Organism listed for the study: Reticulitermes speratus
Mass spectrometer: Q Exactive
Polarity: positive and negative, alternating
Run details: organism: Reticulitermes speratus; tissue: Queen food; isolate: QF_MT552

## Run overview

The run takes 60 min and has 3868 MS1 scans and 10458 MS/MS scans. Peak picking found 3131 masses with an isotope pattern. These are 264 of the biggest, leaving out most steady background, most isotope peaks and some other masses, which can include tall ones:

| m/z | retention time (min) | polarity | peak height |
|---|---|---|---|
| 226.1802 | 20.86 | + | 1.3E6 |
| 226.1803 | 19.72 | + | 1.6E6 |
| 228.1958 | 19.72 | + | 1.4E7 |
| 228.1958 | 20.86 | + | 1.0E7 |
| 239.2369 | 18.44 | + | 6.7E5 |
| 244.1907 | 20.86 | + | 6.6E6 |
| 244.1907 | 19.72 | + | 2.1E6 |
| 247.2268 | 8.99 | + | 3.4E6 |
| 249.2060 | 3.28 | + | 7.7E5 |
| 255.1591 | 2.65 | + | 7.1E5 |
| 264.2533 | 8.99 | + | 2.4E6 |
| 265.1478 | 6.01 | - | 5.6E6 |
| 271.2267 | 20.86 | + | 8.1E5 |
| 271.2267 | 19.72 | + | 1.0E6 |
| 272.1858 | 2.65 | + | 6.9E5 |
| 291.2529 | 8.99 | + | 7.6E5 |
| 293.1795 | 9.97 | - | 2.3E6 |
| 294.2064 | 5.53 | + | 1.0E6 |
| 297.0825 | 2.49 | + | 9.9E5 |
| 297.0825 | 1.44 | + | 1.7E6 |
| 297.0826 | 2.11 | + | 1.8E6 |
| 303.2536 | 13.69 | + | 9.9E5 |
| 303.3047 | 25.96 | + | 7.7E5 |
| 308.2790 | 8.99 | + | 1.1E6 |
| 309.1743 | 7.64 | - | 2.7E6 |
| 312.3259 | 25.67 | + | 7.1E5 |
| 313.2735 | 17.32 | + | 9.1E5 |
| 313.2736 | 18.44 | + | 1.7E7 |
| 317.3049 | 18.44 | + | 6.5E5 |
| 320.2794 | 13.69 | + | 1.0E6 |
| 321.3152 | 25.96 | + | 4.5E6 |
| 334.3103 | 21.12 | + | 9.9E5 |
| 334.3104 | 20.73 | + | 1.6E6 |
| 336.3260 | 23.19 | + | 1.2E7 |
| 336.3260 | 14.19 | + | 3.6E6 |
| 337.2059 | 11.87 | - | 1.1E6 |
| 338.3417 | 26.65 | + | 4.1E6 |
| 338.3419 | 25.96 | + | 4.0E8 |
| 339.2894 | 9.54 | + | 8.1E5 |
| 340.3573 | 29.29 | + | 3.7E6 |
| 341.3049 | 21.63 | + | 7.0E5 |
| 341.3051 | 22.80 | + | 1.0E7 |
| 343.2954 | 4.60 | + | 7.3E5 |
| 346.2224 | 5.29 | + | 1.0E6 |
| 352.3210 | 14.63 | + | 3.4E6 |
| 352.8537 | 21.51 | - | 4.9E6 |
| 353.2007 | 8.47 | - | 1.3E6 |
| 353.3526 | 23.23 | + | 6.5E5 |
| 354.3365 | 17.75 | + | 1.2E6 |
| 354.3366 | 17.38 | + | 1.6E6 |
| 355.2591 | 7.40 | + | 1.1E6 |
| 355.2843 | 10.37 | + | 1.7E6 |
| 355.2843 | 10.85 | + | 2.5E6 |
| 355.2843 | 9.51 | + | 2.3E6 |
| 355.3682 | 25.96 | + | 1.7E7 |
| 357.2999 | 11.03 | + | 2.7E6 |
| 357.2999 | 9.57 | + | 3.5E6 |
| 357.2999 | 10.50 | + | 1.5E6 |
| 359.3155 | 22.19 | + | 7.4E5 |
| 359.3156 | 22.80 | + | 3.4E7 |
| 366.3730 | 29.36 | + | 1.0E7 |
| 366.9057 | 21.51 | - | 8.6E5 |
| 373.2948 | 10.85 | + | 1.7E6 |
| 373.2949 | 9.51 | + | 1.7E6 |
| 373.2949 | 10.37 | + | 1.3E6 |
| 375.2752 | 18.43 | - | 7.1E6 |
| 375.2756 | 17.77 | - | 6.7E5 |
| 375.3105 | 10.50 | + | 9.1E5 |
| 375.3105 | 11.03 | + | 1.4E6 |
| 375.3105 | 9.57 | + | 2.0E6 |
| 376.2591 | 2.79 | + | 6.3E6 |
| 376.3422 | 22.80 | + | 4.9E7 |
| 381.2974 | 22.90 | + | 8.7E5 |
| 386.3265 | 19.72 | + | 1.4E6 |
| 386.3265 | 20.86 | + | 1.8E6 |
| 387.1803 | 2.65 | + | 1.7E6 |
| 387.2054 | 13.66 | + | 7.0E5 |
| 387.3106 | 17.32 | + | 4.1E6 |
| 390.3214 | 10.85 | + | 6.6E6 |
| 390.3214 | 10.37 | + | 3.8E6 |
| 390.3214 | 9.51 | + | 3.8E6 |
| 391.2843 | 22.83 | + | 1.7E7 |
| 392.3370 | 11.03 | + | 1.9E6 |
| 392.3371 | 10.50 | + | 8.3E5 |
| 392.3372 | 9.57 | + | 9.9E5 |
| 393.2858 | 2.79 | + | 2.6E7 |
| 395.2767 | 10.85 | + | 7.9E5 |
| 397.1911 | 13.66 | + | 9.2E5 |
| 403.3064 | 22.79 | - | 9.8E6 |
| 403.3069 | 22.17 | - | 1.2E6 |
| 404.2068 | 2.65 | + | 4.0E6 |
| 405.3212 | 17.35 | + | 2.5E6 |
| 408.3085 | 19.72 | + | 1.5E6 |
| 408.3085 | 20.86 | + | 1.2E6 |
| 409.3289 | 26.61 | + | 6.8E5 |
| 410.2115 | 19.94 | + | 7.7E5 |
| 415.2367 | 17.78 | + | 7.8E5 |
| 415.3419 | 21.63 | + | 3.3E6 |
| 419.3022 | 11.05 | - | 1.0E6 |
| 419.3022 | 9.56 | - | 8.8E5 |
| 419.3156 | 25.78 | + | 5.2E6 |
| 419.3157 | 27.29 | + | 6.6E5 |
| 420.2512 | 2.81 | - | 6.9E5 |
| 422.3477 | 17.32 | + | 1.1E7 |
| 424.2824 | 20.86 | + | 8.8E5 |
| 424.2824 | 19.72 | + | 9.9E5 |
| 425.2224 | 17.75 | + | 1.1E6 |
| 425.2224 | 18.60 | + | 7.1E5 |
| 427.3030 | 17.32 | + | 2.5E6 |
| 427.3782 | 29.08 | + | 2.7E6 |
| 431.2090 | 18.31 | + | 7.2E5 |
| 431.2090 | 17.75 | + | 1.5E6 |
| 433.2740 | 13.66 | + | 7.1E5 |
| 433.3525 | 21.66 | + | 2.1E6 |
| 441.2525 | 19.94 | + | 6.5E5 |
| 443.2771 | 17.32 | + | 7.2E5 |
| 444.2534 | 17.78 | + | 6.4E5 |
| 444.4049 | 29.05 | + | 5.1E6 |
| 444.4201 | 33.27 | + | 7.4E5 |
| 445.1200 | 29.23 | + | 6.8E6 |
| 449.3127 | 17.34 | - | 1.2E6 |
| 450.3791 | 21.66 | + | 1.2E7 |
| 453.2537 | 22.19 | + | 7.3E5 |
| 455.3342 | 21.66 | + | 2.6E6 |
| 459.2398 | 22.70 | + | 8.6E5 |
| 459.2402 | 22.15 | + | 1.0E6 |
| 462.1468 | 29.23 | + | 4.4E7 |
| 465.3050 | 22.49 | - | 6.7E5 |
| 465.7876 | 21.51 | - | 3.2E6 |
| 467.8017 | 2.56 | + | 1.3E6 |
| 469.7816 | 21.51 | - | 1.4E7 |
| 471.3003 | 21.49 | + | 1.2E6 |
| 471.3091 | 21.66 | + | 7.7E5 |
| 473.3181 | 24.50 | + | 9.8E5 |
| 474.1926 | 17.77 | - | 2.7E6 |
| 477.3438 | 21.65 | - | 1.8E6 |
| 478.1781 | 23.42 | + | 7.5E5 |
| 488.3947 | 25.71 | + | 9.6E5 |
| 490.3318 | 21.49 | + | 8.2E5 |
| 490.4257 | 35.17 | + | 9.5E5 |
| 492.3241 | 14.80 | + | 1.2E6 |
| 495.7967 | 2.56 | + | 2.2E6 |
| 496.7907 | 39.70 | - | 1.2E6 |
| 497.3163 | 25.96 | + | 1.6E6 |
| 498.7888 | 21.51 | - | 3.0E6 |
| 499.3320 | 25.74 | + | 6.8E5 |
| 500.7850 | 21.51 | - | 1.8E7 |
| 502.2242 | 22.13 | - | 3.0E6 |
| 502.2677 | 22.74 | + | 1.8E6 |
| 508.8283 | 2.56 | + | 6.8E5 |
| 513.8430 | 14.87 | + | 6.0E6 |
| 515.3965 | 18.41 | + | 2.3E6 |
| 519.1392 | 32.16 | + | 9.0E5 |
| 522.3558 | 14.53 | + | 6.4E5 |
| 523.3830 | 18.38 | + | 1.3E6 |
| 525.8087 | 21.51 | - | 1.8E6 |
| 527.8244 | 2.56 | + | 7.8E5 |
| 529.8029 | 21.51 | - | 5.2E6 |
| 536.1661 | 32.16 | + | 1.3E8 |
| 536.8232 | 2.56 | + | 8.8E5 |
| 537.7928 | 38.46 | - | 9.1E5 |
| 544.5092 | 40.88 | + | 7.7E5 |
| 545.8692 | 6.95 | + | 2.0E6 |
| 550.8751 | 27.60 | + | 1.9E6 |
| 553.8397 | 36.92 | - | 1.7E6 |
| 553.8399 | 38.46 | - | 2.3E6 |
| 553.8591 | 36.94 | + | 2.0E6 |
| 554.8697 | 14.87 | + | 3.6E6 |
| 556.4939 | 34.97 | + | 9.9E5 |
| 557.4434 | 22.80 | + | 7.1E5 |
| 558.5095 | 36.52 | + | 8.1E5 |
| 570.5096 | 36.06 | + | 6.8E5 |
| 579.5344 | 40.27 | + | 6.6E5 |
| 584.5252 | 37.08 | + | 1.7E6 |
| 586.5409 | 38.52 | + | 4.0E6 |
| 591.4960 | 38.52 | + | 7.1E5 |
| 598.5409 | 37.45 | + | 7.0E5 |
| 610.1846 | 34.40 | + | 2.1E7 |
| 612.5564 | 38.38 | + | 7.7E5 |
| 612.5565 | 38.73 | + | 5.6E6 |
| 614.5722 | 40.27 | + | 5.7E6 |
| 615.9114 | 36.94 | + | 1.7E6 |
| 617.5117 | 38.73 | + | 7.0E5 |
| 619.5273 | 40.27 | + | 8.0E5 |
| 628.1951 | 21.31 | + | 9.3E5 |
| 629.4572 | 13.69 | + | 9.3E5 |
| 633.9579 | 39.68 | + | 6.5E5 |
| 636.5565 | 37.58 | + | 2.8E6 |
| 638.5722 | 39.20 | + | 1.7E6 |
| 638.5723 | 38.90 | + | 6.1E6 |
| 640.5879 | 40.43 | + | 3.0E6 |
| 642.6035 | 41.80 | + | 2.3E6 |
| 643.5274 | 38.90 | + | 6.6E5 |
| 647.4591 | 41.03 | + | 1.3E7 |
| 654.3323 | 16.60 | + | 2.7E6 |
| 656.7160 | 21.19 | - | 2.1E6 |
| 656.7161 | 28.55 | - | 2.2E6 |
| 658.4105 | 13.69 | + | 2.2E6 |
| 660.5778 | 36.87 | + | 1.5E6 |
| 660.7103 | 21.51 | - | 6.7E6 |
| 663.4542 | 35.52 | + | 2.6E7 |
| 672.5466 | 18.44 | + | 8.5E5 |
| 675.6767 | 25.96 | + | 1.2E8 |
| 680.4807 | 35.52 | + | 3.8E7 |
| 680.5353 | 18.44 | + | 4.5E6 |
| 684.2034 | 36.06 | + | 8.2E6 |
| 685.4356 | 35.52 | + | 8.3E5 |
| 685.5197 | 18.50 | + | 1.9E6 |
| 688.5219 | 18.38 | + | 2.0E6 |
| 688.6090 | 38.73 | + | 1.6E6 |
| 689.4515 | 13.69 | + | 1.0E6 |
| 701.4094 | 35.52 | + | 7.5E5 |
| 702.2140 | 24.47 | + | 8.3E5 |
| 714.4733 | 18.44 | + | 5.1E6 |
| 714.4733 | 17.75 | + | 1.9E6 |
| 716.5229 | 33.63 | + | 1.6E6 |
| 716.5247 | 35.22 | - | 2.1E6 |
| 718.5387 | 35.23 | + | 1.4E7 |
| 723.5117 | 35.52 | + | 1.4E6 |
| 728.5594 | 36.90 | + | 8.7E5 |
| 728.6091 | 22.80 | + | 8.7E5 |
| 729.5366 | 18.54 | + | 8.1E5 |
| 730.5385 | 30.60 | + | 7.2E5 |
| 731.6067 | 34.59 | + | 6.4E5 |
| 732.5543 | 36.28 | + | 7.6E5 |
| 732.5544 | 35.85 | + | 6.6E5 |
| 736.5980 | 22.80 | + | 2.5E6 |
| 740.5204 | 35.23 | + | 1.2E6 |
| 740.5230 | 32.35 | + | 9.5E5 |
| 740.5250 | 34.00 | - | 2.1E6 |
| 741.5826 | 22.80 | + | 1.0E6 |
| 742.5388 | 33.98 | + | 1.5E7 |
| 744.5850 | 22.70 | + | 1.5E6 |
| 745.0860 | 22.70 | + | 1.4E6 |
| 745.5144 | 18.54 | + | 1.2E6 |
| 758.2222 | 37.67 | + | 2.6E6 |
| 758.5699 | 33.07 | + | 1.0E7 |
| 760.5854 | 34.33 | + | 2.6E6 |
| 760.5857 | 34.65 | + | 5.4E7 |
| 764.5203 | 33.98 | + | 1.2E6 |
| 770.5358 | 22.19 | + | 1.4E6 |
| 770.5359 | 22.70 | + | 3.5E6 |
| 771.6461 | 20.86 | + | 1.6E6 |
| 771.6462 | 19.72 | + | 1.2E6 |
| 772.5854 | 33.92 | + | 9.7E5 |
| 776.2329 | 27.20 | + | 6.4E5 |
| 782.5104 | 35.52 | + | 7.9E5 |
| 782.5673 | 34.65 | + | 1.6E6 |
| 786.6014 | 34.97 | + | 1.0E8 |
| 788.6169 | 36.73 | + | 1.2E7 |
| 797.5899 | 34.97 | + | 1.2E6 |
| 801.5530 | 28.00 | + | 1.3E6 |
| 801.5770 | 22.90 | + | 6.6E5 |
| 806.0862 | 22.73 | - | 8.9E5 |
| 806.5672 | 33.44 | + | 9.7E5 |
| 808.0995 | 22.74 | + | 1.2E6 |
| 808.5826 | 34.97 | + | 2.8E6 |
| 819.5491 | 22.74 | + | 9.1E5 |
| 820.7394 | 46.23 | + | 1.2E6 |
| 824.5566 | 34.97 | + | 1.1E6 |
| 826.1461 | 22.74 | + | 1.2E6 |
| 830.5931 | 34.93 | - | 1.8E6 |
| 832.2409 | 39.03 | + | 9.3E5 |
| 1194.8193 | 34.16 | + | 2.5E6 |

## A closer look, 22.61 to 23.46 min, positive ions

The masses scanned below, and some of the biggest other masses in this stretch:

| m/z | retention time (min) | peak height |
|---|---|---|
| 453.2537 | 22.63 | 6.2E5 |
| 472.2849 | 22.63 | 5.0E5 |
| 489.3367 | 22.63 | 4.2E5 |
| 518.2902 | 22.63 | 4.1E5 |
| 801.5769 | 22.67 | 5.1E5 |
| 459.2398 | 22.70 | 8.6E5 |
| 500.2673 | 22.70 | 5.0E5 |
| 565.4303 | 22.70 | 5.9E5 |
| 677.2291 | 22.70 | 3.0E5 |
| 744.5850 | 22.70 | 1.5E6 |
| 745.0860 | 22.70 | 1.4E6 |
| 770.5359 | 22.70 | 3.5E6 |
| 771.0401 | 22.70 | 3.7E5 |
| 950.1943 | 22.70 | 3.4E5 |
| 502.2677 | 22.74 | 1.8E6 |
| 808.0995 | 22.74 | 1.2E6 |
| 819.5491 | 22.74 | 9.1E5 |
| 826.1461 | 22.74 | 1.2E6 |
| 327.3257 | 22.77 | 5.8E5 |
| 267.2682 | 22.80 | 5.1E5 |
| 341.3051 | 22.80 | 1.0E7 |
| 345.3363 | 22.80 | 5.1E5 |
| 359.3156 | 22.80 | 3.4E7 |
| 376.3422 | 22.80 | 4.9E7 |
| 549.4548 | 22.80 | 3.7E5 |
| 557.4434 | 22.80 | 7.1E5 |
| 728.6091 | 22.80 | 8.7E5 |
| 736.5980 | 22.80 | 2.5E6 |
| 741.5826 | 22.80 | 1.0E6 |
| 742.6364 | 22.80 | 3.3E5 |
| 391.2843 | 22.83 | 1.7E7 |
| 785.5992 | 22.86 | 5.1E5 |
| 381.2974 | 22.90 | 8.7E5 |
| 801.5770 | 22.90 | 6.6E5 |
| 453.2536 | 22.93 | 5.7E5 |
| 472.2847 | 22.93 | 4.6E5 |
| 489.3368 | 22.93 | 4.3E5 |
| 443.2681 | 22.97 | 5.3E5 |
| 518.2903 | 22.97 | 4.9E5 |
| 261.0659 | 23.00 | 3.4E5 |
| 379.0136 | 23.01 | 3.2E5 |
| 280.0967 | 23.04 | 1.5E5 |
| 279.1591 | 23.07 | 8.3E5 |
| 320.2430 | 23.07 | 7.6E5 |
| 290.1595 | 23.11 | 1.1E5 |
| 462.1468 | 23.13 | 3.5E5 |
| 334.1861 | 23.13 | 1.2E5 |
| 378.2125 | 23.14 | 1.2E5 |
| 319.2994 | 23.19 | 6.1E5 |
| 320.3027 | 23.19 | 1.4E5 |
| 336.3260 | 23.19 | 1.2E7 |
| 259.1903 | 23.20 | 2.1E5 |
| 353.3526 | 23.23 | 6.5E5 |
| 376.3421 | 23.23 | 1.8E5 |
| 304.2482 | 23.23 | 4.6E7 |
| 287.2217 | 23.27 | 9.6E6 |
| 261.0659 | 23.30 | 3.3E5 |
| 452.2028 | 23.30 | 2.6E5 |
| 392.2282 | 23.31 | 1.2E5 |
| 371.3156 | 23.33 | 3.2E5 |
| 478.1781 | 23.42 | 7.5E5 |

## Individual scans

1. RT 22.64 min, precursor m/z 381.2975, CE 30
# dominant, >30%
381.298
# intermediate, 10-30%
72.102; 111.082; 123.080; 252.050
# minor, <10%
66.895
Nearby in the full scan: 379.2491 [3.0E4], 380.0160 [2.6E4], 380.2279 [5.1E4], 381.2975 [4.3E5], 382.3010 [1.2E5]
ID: Ion formula C21H42NaO4+; adduct and structure open. Another ion of the same compound would help confirm this.

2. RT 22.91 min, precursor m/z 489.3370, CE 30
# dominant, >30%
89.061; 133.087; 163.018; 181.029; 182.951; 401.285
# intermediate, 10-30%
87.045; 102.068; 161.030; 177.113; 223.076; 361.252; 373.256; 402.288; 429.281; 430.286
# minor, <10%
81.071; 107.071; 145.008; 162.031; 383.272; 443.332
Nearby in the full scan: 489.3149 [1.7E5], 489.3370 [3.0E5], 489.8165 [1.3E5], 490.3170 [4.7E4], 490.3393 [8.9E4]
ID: Formula: undetermined. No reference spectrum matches.

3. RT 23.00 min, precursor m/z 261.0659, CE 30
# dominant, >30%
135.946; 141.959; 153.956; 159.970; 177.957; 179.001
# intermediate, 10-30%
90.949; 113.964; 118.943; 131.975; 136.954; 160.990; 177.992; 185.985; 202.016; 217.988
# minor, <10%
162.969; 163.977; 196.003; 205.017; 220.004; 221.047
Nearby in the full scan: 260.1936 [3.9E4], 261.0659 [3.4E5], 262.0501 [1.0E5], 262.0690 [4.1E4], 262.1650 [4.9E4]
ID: Probably not a sample metabolite as such: iron adduct ion, FeC9H19NO4+. (p = 0.83)

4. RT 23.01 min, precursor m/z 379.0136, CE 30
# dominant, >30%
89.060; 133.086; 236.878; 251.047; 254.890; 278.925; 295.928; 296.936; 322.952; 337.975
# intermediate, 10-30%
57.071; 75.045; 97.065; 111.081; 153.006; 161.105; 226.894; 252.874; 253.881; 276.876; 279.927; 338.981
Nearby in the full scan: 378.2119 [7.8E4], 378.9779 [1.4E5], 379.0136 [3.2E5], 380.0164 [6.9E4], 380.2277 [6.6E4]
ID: Likely inorganic or metal-containing ion. (p = 0.80)

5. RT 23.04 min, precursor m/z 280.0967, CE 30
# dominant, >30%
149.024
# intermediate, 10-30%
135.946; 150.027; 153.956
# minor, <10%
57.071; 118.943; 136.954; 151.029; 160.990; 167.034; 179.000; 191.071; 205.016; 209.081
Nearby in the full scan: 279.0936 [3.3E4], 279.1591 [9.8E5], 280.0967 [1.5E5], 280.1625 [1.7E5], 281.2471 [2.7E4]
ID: Formula candidates: C17H14NO3+, score 0.47. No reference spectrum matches. The spectrum may be mixed.

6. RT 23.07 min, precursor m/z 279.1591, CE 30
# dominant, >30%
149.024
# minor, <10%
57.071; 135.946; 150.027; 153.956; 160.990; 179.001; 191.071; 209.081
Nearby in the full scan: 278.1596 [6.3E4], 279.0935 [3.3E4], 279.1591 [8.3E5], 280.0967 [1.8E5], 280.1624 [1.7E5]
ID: Tentative composition C16H23O4+. The call may need more than this one scan. (p = 0.83).
Peaks: 57.071 C4H9+; 149.024 C8H5O3+

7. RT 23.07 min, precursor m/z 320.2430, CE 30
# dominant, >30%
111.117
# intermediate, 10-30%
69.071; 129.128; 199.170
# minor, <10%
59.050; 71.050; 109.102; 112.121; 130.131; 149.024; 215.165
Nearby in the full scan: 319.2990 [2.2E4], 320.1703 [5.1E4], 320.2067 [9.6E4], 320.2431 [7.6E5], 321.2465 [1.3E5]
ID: C16H34NO5+; most likely C16H30O5 as [M+NH4]+. No structure assigned. (p = 0.96).
Peaks: 69.071 C5H9+; 111.117 C8H15+; 129.128 C8H17O+; 199.170 C12H23O2+

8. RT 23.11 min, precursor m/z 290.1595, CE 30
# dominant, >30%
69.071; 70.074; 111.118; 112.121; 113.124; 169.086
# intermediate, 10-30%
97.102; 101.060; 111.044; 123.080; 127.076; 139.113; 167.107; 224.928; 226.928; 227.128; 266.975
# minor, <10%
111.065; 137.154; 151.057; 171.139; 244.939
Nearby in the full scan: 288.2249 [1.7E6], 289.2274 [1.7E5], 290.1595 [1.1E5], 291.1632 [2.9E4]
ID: Tentative composition C13H24NO6+. (p = 0.64).
Peaks: 69.071 C5H9+; 97.102 C7H13+; 101.060 C5H9O2+; 111.044 C6H7O2+; 111.118 C8H15+; 123.080 C8H11O+; 127.076 C7H11O2+; 139.113 C9H15O+; 167.107 C10H15O2+; 169.086 C9H13O3+; 171.139 C10H19O2+; 227.128 C12H19O4+ (loss of CH5NO2)

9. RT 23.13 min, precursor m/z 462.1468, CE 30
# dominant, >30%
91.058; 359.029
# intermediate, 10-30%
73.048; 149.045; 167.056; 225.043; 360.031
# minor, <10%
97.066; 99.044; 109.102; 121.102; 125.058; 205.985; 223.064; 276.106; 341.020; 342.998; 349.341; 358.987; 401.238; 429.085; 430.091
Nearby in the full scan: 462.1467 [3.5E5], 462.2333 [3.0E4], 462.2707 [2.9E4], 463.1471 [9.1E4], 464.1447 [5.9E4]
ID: Likely siloxane background ion. (p = 0.95)

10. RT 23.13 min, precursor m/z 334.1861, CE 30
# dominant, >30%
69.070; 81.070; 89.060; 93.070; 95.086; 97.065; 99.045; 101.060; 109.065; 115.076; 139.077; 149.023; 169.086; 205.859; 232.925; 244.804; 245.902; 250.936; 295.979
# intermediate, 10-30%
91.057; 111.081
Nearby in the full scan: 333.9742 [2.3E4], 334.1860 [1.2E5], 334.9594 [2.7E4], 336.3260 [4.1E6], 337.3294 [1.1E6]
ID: Tentative composition C15H28NO7+. The call may need more than this one scan. (p = 0.83).
Peaks: 69.070 C5H9+; 81.070 C6H9+; 89.060 C4H9O2+; 93.070 C7H9+; 95.086 C7H11+; 97.065 C6H9O+; 99.045 C5H7O2+; 101.060 C5H9O2+; 109.065 C7H9O+; 111.081 C7H11O+; 115.076 C6H11O2+; 139.077 C8H11O2+; 149.023 C8H5O3+; 169.086 C9H13O3+

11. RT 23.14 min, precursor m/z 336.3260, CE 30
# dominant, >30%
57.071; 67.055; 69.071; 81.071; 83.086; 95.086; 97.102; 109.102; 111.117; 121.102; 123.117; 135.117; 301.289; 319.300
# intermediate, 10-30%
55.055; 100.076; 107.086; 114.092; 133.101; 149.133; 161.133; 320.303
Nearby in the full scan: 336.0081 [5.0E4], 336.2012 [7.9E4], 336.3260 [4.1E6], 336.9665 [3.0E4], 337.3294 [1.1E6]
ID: C22H42NO+; most likely C22H41NO as [M+H]+. No structure assigned. (p = 0.93).
Peaks: 55.055 C4H7+; 57.071 C4H9+; 67.055 C5H7+; 69.071 C5H9+; 81.071 C6H9+; 83.086 C6H11+; 95.086 C7H11+; 97.102 C7H13+; 100.076 C5H10NO+; 107.086 C8H11+; 109.102 C8H13+; 111.117 C8H15+; 114.092 C6H12NO+; 121.102 C9H13+; 123.117 C9H15+; 133.101 C10H13+; 135.117 C10H15+; 149.133 C11H17+; 161.133 C12H17+; 301.289 C22H37+ (loss of H2O + NH3); 319.300 C22H39O+ (loss of NH3)

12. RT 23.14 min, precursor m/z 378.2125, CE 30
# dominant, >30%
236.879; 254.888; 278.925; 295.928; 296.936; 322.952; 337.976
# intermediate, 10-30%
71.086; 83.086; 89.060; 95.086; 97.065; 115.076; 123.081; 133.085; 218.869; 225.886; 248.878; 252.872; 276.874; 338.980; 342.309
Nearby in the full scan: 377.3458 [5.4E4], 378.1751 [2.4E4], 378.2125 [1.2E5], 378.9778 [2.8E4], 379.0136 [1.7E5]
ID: Formula: undetermined. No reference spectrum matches.

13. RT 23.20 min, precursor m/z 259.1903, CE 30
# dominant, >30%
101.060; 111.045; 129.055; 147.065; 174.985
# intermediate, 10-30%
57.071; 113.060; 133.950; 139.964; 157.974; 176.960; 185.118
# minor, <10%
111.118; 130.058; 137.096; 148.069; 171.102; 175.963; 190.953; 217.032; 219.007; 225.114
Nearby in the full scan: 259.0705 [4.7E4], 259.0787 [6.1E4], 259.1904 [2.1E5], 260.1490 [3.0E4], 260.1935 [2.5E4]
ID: C14H27O4+; most likely C14H26O4 as [M+H]+. No structure assigned. (p = 0.96).
Peaks: 57.071 C4H9+; 101.060 C5H9O2+; 111.045 C6H7O2+; 111.118 C8H15+; 113.060 C6H9O2+; 129.055 C6H9O3+; 137.096 C9H13O+; 147.065 C6H11O4+; 171.102 C9H15O3+ (loss of C5H12O); 185.118 C10H17O3+ (loss of C4H10O)

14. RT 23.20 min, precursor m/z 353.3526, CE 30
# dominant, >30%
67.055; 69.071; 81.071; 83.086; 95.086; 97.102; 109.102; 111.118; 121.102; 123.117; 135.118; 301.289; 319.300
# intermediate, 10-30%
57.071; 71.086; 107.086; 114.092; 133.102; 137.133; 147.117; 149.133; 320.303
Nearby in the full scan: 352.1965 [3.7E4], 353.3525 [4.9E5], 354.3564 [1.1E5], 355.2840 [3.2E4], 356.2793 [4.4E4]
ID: Elutes with scan 11, and the two masses fit one molecule, C22H41NO, as [M+H]+ there and [M+NH4]+ here. Tentatively the lipid FA 22:2 amide (C22H41NO, [M+NH4]+). (p = 0.50).
Peaks: 57.071 C4H9+; 67.055 C5H7+; 69.071 C5H9+; 71.086 C5H11+; 81.071 C6H9+; 83.086 C6H11+; 95.086 C7H11+; 97.102 C7H13+; 107.086 C8H11+; 109.102 C8H13+; 111.118 C8H15+; 114.092 C6H12NO+; 121.102 C9H13+; 123.117 C9H15+; 133.102 C10H13+; 135.118 C10H15+; 137.133 C10H17+; 147.117 C11H15+; 149.133 C11H17+

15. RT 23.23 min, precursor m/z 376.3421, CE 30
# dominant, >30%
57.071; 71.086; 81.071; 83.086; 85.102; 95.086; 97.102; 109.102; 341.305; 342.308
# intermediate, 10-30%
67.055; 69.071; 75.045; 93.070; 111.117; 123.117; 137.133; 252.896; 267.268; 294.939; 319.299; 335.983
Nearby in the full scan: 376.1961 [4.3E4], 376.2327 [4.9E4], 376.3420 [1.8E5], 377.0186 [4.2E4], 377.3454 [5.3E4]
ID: Ion formula C21H46NO4+; adduct and structure open. (p = 1.00). Class: Glycerolipids.
Peaks: 57.071 C4H9+; 67.055 C5H7+; 69.071 C5H9+; 71.086 C5H11+; 75.045 C3H7O2+; 81.071 C6H9+; 83.086 C6H11+; 85.102 C6H13+; 93.070 C7H9+; 95.086 C7H11+; 97.102 C7H13+; 109.102 C8H13+; 111.117 C8H15+; 123.117 C9H15+; 137.133 C10H17+

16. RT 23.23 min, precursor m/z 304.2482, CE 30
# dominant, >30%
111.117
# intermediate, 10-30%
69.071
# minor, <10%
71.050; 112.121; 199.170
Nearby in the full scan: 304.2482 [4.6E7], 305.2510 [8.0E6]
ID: Likely 2,2,4-Trimethyl-1,3-pentadienol diisobutyrate, CC(C)C(=O)OCC(C)(C)C(OC(=O)C(C)C)C(C)C (C16H30O4, [M+NH4]+). (p = 0.87). Class: Carboxylic acids and derivatives.
Possible structures for C16H30O4 [M+NH4]+ (probability): 2,2,4-Trimethyl-1,3-pentadienol diisobutyrate, CC(C)C(=O)OCC(C)(C)C(OC(=O)C(C)C)C(C)C: 87%; (3-butanoyloxy-2,2,4-trimethylpentyl) butanoate, CCCC(=O)OCC(C)(C)C(OC(=O)CCC)C(C)C: 4%; not listed: 9%
Peaks: 69.071 C5H9+; 111.117 C8H15+; 199.170 C12H23O2+

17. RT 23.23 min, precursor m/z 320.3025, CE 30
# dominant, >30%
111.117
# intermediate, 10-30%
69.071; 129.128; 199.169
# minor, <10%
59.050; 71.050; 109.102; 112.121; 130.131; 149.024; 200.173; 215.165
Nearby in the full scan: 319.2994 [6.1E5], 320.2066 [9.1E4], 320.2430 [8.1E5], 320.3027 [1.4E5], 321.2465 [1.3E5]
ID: Tentative composition C22H39O+. The selected precursor is its M+1 isotope peak. (p = 0.82) The spectrum may be mixed.

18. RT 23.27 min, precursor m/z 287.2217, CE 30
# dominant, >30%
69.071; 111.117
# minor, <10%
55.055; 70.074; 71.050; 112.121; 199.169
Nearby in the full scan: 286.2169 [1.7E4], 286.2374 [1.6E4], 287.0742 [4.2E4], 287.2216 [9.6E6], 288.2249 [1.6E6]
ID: C16H30O4, seen as [M+H]+; assigned to 2,2,4-Trimethyl-1,3-pentadienol diisobutyrate, CC(C)C(=O)OCC(C)(C)C(OC(=O)C(C)C)C(C)C. (p = 0.93). Class: Carboxylic acids and derivatives.
Possible structures for C16H30O4 [M+H]+ (probability): 2,2,4-Trimethyl-1,3-pentadienol diisobutyrate, CC(C)C(=O)OCC(C)(C)C(OC(=O)C(C)C)C(C)C: 93%; not listed: 7%
Peaks: 69.071 C5H9+; 111.117 C8H15+

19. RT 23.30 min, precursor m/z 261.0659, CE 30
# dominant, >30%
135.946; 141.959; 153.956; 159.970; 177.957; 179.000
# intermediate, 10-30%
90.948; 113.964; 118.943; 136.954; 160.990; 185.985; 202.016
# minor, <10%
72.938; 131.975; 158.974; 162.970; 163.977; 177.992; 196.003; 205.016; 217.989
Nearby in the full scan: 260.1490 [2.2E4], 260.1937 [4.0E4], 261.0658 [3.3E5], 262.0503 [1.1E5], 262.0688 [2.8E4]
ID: Probably not a sample metabolite as such: iron adduct ion, FeC9H19NO4+. (p = 0.83)

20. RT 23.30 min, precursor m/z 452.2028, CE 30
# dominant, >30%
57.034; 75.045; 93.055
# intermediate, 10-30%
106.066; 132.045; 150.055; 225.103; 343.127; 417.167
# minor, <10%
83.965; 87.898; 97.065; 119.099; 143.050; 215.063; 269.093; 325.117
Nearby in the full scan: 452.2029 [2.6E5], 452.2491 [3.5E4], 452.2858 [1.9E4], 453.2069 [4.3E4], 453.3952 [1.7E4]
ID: C21H30N3O8+; most likely C21H26N2O8 as [M+NH4]+. No structure assigned. (p = 0.94).
Possible structures for C21H26N2O8 [M+NH4]+ (probability): O=C(Nc1ccc(Cc2ccc(NC(=O)OCC(O)CO)cc2)cc1)OCC(O)CO (in silico): 21%; O=C(Nc1ccc(Cc2ccc(NC(=O)OC(CO)CO)cc2)cc1)OC(CO)CO: 6%; not listed: 73%
Peaks: 57.034 C3H5O+; 75.045 C3H7O2+; 93.055 C3H9O3+; 97.065 C6H9O+; 106.066 C7H8N+; 132.045 C8H6NO+; 143.050 C10H7O+; 150.055 C8H8NO2+; 225.103 C14H13N2O+; 343.127 C15H21NO8+•; 417.167 C21H25N2O7+ (loss of H2O + NH3)

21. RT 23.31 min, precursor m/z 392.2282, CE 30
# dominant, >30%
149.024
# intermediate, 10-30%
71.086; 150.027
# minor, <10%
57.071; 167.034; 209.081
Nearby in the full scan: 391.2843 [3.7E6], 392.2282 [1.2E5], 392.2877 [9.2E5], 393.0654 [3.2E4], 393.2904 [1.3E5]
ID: Tentative composition C18H34NO8+. The call may need more than this one scan. (p = 0.65) The spectrum may be mixed.
Peaks: 57.071 C4H9+; 71.086 C5H11+; 149.024 C8H5O3+; 167.034 C8H7O4+

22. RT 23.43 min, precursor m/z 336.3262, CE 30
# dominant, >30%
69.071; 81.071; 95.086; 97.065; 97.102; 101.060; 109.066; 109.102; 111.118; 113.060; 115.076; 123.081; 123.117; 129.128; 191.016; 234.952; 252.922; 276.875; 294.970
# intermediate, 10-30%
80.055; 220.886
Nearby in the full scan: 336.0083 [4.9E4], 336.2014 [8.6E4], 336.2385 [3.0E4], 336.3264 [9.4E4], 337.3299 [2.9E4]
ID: This mass peaks at the same time as that of scan 14, and the two masses fit one molecule, C22H41NO, as [M+NH4]+ there and [M+H]+ here. So this ion is probably C22H42NO+.
Peaks: 69.071 C5H9+; 81.071 C6H9+; 95.086 C7H11+; 97.065 C6H9O+; 97.102 C7H13+; 109.066 C7H9O+; 109.102 C8H13+; 111.118 C8H15+; 123.081 C8H11O+; 123.117 C9H15+; 129.128 C8H17O+

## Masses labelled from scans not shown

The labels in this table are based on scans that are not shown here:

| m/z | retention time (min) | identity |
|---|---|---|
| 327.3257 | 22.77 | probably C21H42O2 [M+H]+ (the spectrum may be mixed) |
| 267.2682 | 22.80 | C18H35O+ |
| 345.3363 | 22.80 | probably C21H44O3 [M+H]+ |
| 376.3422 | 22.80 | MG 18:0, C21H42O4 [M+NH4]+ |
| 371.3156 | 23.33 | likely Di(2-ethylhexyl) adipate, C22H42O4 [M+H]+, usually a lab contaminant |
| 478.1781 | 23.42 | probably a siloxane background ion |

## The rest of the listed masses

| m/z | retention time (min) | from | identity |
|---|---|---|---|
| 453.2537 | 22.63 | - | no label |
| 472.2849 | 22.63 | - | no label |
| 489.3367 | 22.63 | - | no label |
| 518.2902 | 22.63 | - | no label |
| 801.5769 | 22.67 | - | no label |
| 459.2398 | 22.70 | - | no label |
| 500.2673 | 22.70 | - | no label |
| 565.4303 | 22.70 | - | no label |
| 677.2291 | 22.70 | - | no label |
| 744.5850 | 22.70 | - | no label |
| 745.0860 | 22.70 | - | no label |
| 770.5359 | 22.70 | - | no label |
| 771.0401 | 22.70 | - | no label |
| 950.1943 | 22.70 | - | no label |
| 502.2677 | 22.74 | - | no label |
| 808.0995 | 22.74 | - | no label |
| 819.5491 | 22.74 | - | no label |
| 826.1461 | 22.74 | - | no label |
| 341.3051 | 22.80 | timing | probably [M+H-H2O]+ of the molecule that gives 376.3422 (MG 18:0) |
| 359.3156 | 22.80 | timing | probably [M+H]+ of the molecule that gives 376.3422 (MG 18:0) |
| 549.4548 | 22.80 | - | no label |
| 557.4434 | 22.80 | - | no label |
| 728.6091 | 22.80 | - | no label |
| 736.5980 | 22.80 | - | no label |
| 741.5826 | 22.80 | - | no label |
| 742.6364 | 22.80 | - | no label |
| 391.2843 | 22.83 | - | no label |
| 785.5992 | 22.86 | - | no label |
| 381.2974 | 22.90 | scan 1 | probably C21H42NaO4+ |
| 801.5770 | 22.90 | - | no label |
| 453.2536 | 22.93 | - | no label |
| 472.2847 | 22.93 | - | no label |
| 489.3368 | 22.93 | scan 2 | no label |
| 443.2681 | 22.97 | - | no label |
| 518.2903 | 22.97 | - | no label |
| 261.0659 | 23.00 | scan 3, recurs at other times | probably an iron adduct ion (perhaps background, or a peak's tail) |
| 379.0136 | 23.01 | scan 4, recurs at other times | probably an inorganic or metal-containing ion (perhaps background, or a peak's tail) |
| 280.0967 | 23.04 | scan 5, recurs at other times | no label (perhaps background, or a peak's tail) |
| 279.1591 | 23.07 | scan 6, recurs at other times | tentatively C16H23O4+ (perhaps background, or a peak's tail) |
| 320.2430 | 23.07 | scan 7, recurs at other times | probably C16H30O5 [M+NH4]+ (perhaps background, or a peak's tail) |
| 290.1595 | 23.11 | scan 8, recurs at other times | tentatively C13H24NO6+ (perhaps background, or a peak's tail) |
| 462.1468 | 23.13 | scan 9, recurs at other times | probably a siloxane background ion (perhaps background, or a peak's tail) |
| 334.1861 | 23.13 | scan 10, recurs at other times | tentatively C15H28NO7+ (perhaps background, or a peak's tail) |
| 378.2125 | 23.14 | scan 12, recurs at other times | no label (perhaps background, or a peak's tail) |
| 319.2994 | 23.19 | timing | probably [M+H-NH3]+ of the molecule that gives 353.3526 (tentatively FA 22:2 amide), usually a lab contaminant |
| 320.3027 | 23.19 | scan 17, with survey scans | probably an isotope peak of 319.2994 |
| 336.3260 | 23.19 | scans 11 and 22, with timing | probably [M+H]+ of the molecule that gives 353.3526 (tentatively FA 22:2 amide), usually a lab contaminant |
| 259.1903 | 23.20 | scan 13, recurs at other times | probably C14H26O4 [M+H]+ (perhaps background, or a peak's tail) |
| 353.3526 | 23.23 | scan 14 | tentatively FA 22:2 amide, C22H41NO [M+NH4]+, usually a lab contaminant |
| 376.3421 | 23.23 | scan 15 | C21H46NO4+ |
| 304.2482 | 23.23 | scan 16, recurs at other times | likely 2,2,4-Trimethyl-1,3-pentadienol diisobutyrate, C16H30O4 [M+NH4]+, usually a lab contaminant (perhaps background, or a peak's tail) |
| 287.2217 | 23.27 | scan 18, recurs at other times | 2,2,4-Trimethyl-1,3-pentadienol diisobutyrate, C16H30O4 [M+H]+, usually a lab contaminant (perhaps background, or a peak's tail) |
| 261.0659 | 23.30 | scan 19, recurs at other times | probably an iron adduct ion (perhaps background, or a peak's tail) |
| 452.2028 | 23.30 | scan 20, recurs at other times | probably C21H26N2O8 [M+NH4]+ (perhaps background, or a peak's tail) |
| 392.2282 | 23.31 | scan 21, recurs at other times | tentatively C18H34NO8+ (the spectrum may be mixed) (perhaps background, or a peak's tail) |

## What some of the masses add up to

- At 22.80 min, 3 masses probably come from one molecule, MG 18:0 (C21H42O4): 376.3422 [M+NH4]+, 359.3156 [M+H]+ and 341.3051 [M+H-H2O]+.
- At 23.23 min, 3 masses probably come from one molecule, tentatively FA 22:2 amide (C22H41NO), usually a lab contaminant: 353.3526 [M+NH4]+, 336.3260 [M+H]+ and 319.2994 [M+H-NH3]+.